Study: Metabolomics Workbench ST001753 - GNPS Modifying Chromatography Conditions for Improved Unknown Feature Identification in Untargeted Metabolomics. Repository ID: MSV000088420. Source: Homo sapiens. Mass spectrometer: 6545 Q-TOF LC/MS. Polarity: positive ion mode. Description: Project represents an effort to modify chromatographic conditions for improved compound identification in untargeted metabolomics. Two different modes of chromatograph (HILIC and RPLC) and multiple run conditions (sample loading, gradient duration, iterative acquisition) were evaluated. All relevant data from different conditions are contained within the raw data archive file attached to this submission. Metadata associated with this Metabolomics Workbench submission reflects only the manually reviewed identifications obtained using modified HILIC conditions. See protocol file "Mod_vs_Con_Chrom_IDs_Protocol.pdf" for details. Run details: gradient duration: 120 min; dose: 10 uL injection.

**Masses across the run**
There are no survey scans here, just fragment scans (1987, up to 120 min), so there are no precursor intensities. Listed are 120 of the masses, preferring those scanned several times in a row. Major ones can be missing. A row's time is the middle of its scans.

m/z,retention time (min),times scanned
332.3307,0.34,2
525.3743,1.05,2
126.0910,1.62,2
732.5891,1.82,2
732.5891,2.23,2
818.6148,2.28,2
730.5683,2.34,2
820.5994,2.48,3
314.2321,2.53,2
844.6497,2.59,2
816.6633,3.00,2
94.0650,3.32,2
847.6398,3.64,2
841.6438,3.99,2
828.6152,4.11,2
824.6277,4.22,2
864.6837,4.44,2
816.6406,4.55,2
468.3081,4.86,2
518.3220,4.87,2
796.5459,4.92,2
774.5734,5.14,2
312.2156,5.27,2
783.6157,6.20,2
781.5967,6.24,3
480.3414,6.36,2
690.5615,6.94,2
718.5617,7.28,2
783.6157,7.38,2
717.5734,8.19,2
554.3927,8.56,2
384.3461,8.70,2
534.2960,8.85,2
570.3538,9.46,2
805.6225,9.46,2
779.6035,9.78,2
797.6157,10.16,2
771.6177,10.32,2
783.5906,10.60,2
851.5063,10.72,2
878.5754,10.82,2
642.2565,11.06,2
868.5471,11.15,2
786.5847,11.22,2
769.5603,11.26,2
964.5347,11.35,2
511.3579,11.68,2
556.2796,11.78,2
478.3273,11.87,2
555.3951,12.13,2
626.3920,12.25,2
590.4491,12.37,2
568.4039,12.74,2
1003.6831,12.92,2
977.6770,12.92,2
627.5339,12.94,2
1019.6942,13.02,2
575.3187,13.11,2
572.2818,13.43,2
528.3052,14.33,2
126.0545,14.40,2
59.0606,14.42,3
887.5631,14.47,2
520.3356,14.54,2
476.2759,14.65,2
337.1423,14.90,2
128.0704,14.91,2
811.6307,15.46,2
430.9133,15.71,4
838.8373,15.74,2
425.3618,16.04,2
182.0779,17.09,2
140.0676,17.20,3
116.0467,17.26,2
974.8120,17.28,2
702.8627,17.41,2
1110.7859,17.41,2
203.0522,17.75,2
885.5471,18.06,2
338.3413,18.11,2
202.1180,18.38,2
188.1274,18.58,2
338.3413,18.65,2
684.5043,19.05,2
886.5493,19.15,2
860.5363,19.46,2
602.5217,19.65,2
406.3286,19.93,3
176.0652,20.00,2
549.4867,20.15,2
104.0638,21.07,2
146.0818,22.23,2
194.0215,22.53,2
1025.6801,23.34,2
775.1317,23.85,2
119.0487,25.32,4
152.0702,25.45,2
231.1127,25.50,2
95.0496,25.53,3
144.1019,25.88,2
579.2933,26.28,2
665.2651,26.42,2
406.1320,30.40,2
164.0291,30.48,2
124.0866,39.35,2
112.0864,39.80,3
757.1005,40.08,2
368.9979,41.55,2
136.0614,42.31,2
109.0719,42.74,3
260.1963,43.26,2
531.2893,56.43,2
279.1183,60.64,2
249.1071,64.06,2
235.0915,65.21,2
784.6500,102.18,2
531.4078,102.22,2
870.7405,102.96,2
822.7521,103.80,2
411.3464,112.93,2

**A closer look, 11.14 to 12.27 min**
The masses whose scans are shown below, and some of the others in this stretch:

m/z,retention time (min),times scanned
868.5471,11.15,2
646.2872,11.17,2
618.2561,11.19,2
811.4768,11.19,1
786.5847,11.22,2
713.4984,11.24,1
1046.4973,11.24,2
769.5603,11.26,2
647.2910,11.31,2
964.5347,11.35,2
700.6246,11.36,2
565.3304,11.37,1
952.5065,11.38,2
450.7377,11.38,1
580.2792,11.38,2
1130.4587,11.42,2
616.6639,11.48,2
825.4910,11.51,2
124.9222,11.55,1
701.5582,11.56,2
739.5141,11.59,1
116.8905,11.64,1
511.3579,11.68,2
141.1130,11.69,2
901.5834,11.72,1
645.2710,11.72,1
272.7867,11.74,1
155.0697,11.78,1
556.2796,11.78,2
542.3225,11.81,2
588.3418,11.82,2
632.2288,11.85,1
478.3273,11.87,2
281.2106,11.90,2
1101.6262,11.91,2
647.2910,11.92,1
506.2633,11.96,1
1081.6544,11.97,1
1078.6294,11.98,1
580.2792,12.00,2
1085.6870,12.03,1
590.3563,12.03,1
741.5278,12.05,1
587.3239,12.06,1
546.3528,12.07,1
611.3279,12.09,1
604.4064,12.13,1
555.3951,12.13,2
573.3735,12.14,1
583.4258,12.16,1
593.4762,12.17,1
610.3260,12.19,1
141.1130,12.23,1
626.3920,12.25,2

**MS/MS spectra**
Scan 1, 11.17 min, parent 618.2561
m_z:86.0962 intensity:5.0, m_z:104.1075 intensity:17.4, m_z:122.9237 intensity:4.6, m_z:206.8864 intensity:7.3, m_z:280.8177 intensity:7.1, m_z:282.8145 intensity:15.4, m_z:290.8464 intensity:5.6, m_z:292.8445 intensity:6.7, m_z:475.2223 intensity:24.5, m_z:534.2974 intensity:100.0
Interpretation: Fragments with one fitting formula: 104.1075 C5H14NO+, 86.0962 C5H12N+. Often a marker: 104.1075 (choline); isomers are possible. No confident formula. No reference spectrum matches.

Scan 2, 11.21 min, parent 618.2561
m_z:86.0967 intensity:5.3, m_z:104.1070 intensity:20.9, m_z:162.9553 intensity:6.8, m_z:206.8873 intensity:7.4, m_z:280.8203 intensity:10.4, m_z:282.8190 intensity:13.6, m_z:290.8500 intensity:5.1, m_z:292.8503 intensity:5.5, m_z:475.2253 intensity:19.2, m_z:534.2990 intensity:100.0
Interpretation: Fragments with one fitting formula: 104.1070 C5H14NO+, 86.0967 C5H12N+. Often a marker: 104.1070 (choline); isomers are possible. No confident formula. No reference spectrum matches.

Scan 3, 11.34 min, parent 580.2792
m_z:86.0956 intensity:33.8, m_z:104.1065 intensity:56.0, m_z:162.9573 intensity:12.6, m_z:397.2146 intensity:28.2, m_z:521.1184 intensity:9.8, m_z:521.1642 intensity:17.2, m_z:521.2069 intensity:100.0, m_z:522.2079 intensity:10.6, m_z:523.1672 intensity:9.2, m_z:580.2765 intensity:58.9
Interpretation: A weak lead: LPC 20:5, C28H48NO7P, [M+K]+. Estimated probability 0.52.
Assigned peaks:
86.0956 = C5H12N+
104.1065 = C5H14NO+
521.2069 = C25H39KO7P+ (loss of C3H9N)
580.2765 = C28H48KNO7P+ precursor

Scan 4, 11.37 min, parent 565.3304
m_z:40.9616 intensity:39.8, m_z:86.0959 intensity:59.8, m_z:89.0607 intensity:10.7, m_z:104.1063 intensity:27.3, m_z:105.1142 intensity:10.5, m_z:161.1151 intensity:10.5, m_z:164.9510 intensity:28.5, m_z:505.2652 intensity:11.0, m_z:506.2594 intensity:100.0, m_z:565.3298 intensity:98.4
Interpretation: Neutral losses: C3H9N to 506.2594. Fragments with one fitting formula: 105.1142 C3H13N4+, 104.1063 C5H14NO+, 89.0607 C4H9O2+, 86.0959 C5H12N+. Often a marker: 104.1063 (choline), 86.0959 (leucine or isoleucine immonium); isomers are possible. No confident formula. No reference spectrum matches.

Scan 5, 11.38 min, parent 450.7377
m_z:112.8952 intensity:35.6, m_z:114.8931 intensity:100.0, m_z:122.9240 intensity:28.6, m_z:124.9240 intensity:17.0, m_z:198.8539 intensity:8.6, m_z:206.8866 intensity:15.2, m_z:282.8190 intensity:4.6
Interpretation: Reads as inorganic or metal-containing ion. Estimated probability 0.80.

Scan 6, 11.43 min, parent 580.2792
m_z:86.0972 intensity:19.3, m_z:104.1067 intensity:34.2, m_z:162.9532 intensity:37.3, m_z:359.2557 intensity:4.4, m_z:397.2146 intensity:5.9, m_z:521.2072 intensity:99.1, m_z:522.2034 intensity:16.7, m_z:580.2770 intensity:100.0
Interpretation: A weak lead: LPC 20:5, C28H48NO7P, [M+K]+. Estimated probability 0.54.
Assigned peaks:
86.0972 = C5H12N+
104.1067 = C5H14NO+
359.2557 = C23H35O3+
521.2072 = C25H39KO7P+ (loss of C3H9N)
522.2034 = C24H38KNO7P+ (loss of C4H10)
580.2770 = C28H48KNO7P+ precursor

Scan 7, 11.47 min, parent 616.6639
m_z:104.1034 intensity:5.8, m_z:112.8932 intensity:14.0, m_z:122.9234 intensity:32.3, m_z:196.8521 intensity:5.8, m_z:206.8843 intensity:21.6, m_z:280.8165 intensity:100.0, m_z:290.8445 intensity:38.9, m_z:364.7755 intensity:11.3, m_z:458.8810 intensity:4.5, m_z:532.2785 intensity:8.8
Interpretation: Reads as inorganic or metal-containing ion. Estimated probability 0.80.

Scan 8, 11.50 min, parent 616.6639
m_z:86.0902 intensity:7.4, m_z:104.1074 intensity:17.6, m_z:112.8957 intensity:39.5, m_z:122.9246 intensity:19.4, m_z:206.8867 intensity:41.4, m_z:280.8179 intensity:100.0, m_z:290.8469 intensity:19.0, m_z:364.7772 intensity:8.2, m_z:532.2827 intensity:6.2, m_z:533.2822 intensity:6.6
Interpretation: Reads as inorganic or metal-containing ion. Estimated probability 0.80.

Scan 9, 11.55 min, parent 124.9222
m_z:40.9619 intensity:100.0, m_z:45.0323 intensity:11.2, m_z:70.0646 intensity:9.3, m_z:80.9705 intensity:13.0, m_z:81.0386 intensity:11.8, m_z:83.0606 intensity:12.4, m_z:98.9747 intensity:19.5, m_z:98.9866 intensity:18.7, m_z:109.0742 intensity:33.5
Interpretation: Reads as inorganic or metal-containing ion. Estimated probability 0.80.

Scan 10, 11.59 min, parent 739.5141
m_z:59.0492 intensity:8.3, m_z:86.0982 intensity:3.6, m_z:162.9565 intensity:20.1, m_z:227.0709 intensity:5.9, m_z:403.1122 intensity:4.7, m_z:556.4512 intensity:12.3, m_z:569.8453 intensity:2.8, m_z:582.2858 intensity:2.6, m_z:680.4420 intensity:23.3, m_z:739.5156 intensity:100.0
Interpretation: Likely the lipid SM 34:2;O2 (C39H77N2O6P, [M+K]+). Another ion of the same compound would help confirm this. Estimated probability 0.81.
Assigned peaks:
59.0492 = C3H7O+
162.9565 = C2H5KO4P+
680.4420 = C36H68KNO6P+ (loss of C3H9N)
739.5156 = C39H77KN2O6P+ precursor

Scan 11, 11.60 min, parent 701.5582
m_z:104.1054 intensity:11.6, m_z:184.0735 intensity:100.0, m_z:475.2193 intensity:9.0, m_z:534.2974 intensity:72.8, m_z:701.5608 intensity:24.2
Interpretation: Elutes with scan 10, and together they fit one molecule, C39H77N2O6P, as [M+K]+ there and [M+H]+ here. Fragments are those of a sphingomyelin. Mass fits SM 34:2;O2, C39H77N2O6P, as [M+H]+. Sum composition; the individual chains are not resolved.
Assigned peaks:
184.0735 = C5H15NO4P+
701.5608 = C39H78N2O6P+ precursor

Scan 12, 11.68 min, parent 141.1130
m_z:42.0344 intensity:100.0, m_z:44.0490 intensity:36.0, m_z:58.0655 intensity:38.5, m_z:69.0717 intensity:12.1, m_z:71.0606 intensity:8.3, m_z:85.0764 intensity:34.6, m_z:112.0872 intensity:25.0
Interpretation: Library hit: Methenamine; C6H12N4; [M+H]+; C1N2CN3CN1CN(C3)C2.
Assigned peaks:
42.0344 = C2H4N+ (loss of C4H9N3)
44.0490 = C2H6N+ (loss of C4H7N3)
58.0655 = C3H8N+ (loss of C3H5N3)
71.0606 = C3H7N2+ (loss of C3H6N2)
85.0764 = C4H9N2+ (loss of C2H4N2)
112.0872 = C5H10N3+ (loss of CH3N)

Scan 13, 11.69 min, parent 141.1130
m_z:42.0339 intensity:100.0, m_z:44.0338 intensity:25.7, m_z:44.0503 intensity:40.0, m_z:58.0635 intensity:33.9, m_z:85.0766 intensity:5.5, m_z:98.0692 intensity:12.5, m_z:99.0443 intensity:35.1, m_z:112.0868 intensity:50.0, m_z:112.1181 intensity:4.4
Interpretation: Best ion formula, uncertain: C6H13N4+. Another ion of the same compound would help confirm this. Estimated probability 0.87.
Assigned peaks:
42.0339 = C2H4N+ (loss of C4H9N3)
44.0503 = C2H6N+ (loss of C4H7N3)
85.0766 = C4H9N2+ (loss of C2H4N2)
112.0868 = C5H10N3+ (loss of CH3N)

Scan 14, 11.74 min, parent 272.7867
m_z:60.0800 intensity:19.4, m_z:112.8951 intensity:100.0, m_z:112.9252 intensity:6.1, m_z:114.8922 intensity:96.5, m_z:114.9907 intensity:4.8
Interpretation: Reads as inorganic or metal-containing ion. A better scan would help confirm this. Estimated probability 0.66.

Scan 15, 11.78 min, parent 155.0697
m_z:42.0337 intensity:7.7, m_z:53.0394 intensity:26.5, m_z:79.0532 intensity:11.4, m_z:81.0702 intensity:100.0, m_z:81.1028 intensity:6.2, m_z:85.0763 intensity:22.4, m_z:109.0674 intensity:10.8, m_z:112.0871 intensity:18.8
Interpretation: The ion is C8H11O3+. Estimated probability 1.00.
Assigned peaks:
53.0394 = C4H5+ (loss of C4H6O3)
79.0532 = C6H7+ (loss of C2H4O3)
81.0702 = C6H9+ (loss of C2H2O3)

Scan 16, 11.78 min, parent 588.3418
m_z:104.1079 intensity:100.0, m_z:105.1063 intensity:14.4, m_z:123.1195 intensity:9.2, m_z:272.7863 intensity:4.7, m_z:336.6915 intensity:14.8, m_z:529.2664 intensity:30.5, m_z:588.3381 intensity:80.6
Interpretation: A weak lead: LPC 20:1, C28H56NO7P, [M+K]+. Another ion of the same compound would help confirm this. Estimated probability 0.57.
Assigned peaks:
104.1079 = C5H14NO+
529.2664 = C25H47KO7P+ (loss of C3H9N)
588.3381 = C28H56KNO7P+ precursor

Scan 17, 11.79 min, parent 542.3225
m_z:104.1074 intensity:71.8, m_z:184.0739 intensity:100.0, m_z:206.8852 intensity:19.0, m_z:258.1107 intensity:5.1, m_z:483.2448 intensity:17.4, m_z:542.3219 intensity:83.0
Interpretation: Level 3: LPC 20:5 | C28H48NO7P | [M+H]+. The chain is known only by its carbons and double bonds.
Assigned peaks:
104.1074 = C5H14NO+
184.0739 = C5H15NO4P+
542.3219 = C28H49NO7P+ precursor

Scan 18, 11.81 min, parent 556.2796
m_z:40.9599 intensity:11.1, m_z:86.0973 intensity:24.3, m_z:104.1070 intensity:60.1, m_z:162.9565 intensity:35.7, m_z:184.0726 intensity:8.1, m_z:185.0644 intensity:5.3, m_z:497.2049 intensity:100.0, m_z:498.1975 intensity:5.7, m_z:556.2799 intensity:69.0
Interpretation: Best ion formula, uncertain: C24H49KNNaO7P+. Another ion of the same compound would help confirm this. Estimated probability 0.58.
Assigned peaks:
86.0973 = C5H12N+
104.1070 = C5H14NO+
497.2049 = C21H40KNaO7P+ (loss of C3H9N)
498.1975 = C20H39KNNaO7P+ (loss of C4H10)
556.2799 = C24H49KNNaO7P+ precursor

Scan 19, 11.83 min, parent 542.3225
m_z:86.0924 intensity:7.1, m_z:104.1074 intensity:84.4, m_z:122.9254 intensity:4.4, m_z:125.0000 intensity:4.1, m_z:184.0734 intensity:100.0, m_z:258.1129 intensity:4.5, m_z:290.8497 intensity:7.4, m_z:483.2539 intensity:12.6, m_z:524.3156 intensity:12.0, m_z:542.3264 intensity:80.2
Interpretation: Likely the lipid LPC 20:5 (C28H48NO7P, [M+H]+). Estimated probability 0.81.
Assigned peaks:
104.1074 = C5H14NO+
125.0000 = C2H6O4P+
184.0734 = C5H15NO4P+
258.1129 = C15H16NO3+
524.3156 = C28H47NO6P+ (loss of H2O)
542.3264 = C28H49NO7P+ precursor

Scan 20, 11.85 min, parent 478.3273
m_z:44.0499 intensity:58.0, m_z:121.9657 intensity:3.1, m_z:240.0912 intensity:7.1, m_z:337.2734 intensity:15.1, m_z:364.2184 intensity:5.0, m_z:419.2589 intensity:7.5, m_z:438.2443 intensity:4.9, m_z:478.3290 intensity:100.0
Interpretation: A weak lead: LPC 16:0, C24H50NO7P, [M+H-H2O]+. A better scan would help confirm this. Estimated probability 0.56.
Assigned peaks:
44.0499 = C2H6N+
240.0912 = C12H17O3P+•
337.2734 = C21H37O3+
478.3290 = C24H49NO6P+ precursor

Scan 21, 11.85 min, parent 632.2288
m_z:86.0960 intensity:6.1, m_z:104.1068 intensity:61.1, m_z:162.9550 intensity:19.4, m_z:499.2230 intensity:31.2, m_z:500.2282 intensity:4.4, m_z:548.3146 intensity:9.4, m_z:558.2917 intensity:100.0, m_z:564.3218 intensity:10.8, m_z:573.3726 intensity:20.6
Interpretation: Fragments with one fitting formula: 104.1068 C5H14NO+, 86.0960 C5H12N+. Often a marker: 104.1068 (choline); isomers are possible. No confident formula. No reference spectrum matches.

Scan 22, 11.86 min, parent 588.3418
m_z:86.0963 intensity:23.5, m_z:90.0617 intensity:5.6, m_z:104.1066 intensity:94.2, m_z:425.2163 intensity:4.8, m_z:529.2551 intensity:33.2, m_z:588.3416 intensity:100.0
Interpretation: Fragments with one fitting formula: 104.1066 C5H14NO+, 86.0963 C5H12N+. Often a marker: 104.1066 (choline), 86.0963 (leucine or isoleucine immonium); isomers are possible. No confident formula. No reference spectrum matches.

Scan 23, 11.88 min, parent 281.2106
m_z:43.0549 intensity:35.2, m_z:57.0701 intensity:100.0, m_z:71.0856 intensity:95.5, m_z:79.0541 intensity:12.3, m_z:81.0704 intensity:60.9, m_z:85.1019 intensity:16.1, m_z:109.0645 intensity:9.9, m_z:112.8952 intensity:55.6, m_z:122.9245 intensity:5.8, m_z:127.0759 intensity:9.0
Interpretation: The ion is C17H29O3+. Estimated probability 0.99.
Assigned peaks:
43.0549 = C3H7+
57.0701 = C4H9+
71.0856 = C5H11+
79.0541 = C6H7+
81.0704 = C6H9+
85.1019 = C6H13+ (loss of C11H16O3)
109.0645 = C7H9O+ (loss of C10H20O2)
127.0759 = C7H11O2+ (loss of C10H18O)

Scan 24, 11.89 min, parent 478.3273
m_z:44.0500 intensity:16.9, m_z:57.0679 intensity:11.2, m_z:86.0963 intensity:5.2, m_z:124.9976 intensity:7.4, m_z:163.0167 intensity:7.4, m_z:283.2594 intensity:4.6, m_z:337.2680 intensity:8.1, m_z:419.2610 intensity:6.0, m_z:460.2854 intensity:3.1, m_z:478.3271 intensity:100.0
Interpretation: A weak lead: LPC 16:0, C24H50NO7P, [M+H-H2O]+.

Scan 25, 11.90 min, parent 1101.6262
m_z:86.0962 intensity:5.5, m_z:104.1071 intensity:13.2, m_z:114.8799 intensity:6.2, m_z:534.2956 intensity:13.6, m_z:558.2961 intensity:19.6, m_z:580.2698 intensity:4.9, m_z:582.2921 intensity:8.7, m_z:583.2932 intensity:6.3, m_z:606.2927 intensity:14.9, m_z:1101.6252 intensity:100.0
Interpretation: Fragments with one fitting formula: 104.1071 C5H14NO+, 86.0962 C5H12N+. Often a marker: 104.1071 (choline), 86.0962 (leucine or isoleucine immonium); isomers are possible. No confident formula. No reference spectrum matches.

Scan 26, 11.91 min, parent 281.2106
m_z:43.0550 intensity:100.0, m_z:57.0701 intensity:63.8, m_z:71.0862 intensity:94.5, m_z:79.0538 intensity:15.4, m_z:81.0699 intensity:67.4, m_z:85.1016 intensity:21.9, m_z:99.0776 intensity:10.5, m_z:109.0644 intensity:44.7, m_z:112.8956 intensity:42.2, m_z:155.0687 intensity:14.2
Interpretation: The ion is C17H29O3+. Estimated probability 0.99.
Assigned peaks:
43.0550 = C3H7+
57.0701 = C4H9+
71.0862 = C5H11+
79.0538 = C6H7+
81.0699 = C6H9+
85.1016 = C6H13+ (loss of C11H16O3)
109.0644 = C7H9O+ (loss of C10H20O2)

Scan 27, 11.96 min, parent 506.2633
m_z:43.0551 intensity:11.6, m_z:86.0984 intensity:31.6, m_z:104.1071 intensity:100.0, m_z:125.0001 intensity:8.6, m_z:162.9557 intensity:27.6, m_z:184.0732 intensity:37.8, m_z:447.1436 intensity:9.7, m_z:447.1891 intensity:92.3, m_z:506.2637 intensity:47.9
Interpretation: Likely the lipid LPC 14:0 (C22H46NO7P, [M+K]+). Estimated probability 0.81.
Assigned peaks:
43.0551 = C3H7+
104.1071 = C5H14NO+
162.9557 = C2H5KO4P+
447.1891 = C19H37KO7P+ (loss of C3H9N)
506.2637 = C22H46KNO7P+ precursor

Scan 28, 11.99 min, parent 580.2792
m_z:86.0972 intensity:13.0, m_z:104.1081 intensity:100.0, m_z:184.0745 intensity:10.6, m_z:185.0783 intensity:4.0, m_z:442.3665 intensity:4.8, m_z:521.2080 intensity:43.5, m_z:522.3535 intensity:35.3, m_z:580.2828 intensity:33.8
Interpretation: Best ion formula, uncertain: C28H48KNO7P+. Another ion of the same compound would help confirm this.

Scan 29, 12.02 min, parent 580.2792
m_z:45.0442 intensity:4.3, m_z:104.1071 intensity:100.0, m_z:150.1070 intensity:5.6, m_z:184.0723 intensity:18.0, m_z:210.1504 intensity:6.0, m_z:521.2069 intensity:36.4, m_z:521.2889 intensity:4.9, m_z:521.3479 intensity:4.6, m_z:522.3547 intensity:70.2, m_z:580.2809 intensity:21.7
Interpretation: Neutral losses: C3H9N to 521.2069. Fragments with one fitting formula: 104.1071 C5H14NO+. Often a marker: 104.1071 (choline); isomers are possible. No confident formula. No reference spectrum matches.

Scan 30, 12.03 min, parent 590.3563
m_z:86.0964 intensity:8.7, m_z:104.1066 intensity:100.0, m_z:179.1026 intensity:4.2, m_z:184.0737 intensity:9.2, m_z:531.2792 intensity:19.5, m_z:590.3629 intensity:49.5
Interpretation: Fragments with one fitting formula: 104.1066 C5H14NO+, 86.0964 C5H12N+. Often a marker: 104.1066 (choline); isomers are possible. No confident formula. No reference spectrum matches.

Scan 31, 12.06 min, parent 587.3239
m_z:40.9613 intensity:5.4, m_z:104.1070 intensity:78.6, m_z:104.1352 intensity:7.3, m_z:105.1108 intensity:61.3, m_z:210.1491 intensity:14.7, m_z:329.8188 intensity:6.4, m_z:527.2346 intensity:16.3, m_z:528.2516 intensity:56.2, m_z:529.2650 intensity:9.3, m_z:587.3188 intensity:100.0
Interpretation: Neutral losses: C3H9N to 528.2516. Fragments with one fitting formula: 104.1070 C5H14NO+. Often a marker: 104.1070 (choline); isomers are possible. No confident formula. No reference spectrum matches.

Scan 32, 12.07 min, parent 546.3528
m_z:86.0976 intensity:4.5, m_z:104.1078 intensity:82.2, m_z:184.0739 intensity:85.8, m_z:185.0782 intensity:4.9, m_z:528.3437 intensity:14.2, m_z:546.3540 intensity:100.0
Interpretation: Fragments are those of a lysophosphatidylcholine. Mass fits LPC 20:3, C28H52NO7P, as [M+H]+.
Assigned peaks:
104.1078 = C5H14NO+
184.0739 = C5H15NO4P+
528.3437 = C28H51NO6P+ (loss of H2O)
546.3540 = C28H53NO7P+ precursor

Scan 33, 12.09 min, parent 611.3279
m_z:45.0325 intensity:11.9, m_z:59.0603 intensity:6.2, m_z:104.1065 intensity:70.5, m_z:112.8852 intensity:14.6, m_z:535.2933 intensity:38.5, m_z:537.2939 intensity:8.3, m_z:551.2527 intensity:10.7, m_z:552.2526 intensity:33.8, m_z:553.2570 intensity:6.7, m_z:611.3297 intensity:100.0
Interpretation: Fragments with one fitting formula: 104.1065 C5H14NO+, 59.0603 C2H7N2+, 45.0325 C2H5O+. Often a marker: 104.1065 (choline); isomers are possible. No confident formula. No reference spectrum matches.

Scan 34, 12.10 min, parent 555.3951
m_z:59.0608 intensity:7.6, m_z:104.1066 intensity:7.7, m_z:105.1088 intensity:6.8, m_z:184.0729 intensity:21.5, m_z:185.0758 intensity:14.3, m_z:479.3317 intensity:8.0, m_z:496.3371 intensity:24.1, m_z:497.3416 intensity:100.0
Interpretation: Fragments with one fitting formula: 104.1066 C5H14NO+, 59.0608 C2H7N2+. No confident formula. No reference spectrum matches.

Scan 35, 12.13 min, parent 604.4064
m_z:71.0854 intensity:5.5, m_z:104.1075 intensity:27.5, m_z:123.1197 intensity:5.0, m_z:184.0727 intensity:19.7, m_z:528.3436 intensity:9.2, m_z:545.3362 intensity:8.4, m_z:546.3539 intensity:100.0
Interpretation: Fragments with one fitting formula: 104.1075 C5H14NO+, 71.0854 C5H11+. Often a marker: 104.1075 (choline); isomers are possible. No confident formula. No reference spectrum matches.

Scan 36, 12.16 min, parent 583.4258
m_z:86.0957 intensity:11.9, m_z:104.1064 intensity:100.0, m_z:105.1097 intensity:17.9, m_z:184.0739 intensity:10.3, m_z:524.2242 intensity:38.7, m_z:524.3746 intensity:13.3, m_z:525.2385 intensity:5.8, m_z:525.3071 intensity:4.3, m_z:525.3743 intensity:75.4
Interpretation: Fragments with one fitting formula: 104.1064 C5H14NO+, 86.0957 C5H12N+. Often a marker: 104.1064 (choline); isomers are possible. No confident formula. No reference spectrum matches.

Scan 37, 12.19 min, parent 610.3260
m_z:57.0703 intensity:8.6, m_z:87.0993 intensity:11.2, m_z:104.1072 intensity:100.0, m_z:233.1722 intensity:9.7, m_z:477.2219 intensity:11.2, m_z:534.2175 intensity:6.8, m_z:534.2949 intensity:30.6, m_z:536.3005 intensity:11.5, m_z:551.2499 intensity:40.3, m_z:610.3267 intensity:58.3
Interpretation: Likely the lipid LPC 22:4 (C30H54NO7P, [M+K]+). Estimated probability 0.75.
Assigned peaks:
57.0703 = C4H9+
104.1072 = C5H14NO+
534.2949 = C24H50KNO7P+ (loss of C6H4)
551.2499 = C27H45KO7P+ (loss of C3H9N)
610.3267 = C30H54KNO7P+ precursor

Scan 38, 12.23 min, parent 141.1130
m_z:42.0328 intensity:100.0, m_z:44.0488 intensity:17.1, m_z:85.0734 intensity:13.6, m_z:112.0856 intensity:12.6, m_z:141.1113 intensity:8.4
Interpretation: Likely formula C6H12N4 ([M+H]+, ion C6H13N4+). Estimated probability 0.96.
Assigned peaks:
42.0328 = C2H4N+ (loss of C4H9N3)
44.0488 = C2H6N+ (loss of C4H7N3)

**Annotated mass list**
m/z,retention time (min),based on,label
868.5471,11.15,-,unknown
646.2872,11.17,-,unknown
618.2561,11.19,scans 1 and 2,unknown
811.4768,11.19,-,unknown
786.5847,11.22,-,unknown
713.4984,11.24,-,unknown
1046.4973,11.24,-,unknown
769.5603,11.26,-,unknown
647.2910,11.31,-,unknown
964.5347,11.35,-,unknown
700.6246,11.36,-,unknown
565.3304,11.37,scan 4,unknown
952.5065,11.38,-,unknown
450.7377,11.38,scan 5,probably an inorganic or metal-containing ion
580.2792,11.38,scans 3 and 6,"tentatively LPC 20:5, C28H48NO7P [M+K]+"
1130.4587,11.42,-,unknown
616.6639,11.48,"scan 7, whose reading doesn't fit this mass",unknown
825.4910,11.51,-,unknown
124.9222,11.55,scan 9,probably an inorganic or metal-containing ion
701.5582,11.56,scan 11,"SM 34:2;O2, C39H77N2O6P [M+H]+"
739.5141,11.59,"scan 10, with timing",probably [M+K]+ of the molecule that gives 701.5582 (SM 34:2;O2)
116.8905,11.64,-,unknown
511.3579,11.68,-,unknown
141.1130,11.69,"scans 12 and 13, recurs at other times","putatively Methenamine, C6H12N4 [M+H]+, usually a lab contaminant (perhaps background, or a peak's tail)"
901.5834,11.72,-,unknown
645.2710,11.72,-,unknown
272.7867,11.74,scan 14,probably an inorganic or metal-containing ion
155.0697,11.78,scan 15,C8H11O3+
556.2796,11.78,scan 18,tentatively C24H49KNNaO7P+
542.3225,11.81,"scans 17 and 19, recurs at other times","LPC 20:5, C28H48NO7P [M+H]+ (perhaps background, or a peak's tail)"
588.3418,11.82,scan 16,"tentatively LPC 20:1, C28H56NO7P [M+K]+"
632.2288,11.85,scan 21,unknown
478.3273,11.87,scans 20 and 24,"tentatively LPC 16:0, C24H50NO7P [M+H-H2O]+"
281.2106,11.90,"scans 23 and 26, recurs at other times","C17H29O3+ (perhaps background, or a peak's tail)"
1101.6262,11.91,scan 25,unknown
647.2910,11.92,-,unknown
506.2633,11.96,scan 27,"likely LPC 14:0, C22H46NO7P [M+K]+"
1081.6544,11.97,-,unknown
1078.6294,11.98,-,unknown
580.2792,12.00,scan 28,tentatively C28H48KNO7P+
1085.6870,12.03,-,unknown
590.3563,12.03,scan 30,unknown
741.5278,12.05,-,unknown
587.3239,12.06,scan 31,unknown
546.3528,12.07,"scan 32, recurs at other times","LPC 20:3, C28H52NO7P [M+H]+ (perhaps background, or a peak's tail)"
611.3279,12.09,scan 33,unknown
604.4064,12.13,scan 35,unknown
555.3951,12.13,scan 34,unknown
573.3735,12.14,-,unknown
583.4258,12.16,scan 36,unknown
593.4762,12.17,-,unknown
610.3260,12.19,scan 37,"likely LPC 22:4, C30H54NO7P [M+K]+"
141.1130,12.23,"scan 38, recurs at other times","probably C6H12N4 [M+H]+ (perhaps background, or a peak's tail)"
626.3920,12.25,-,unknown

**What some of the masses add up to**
- At 11.56 min, 2 masses probably come from one molecule, SM 34:2;O2 (C39H77N2O6P): 701.5582 [M+H]+ and 739.5141 [M+K]+.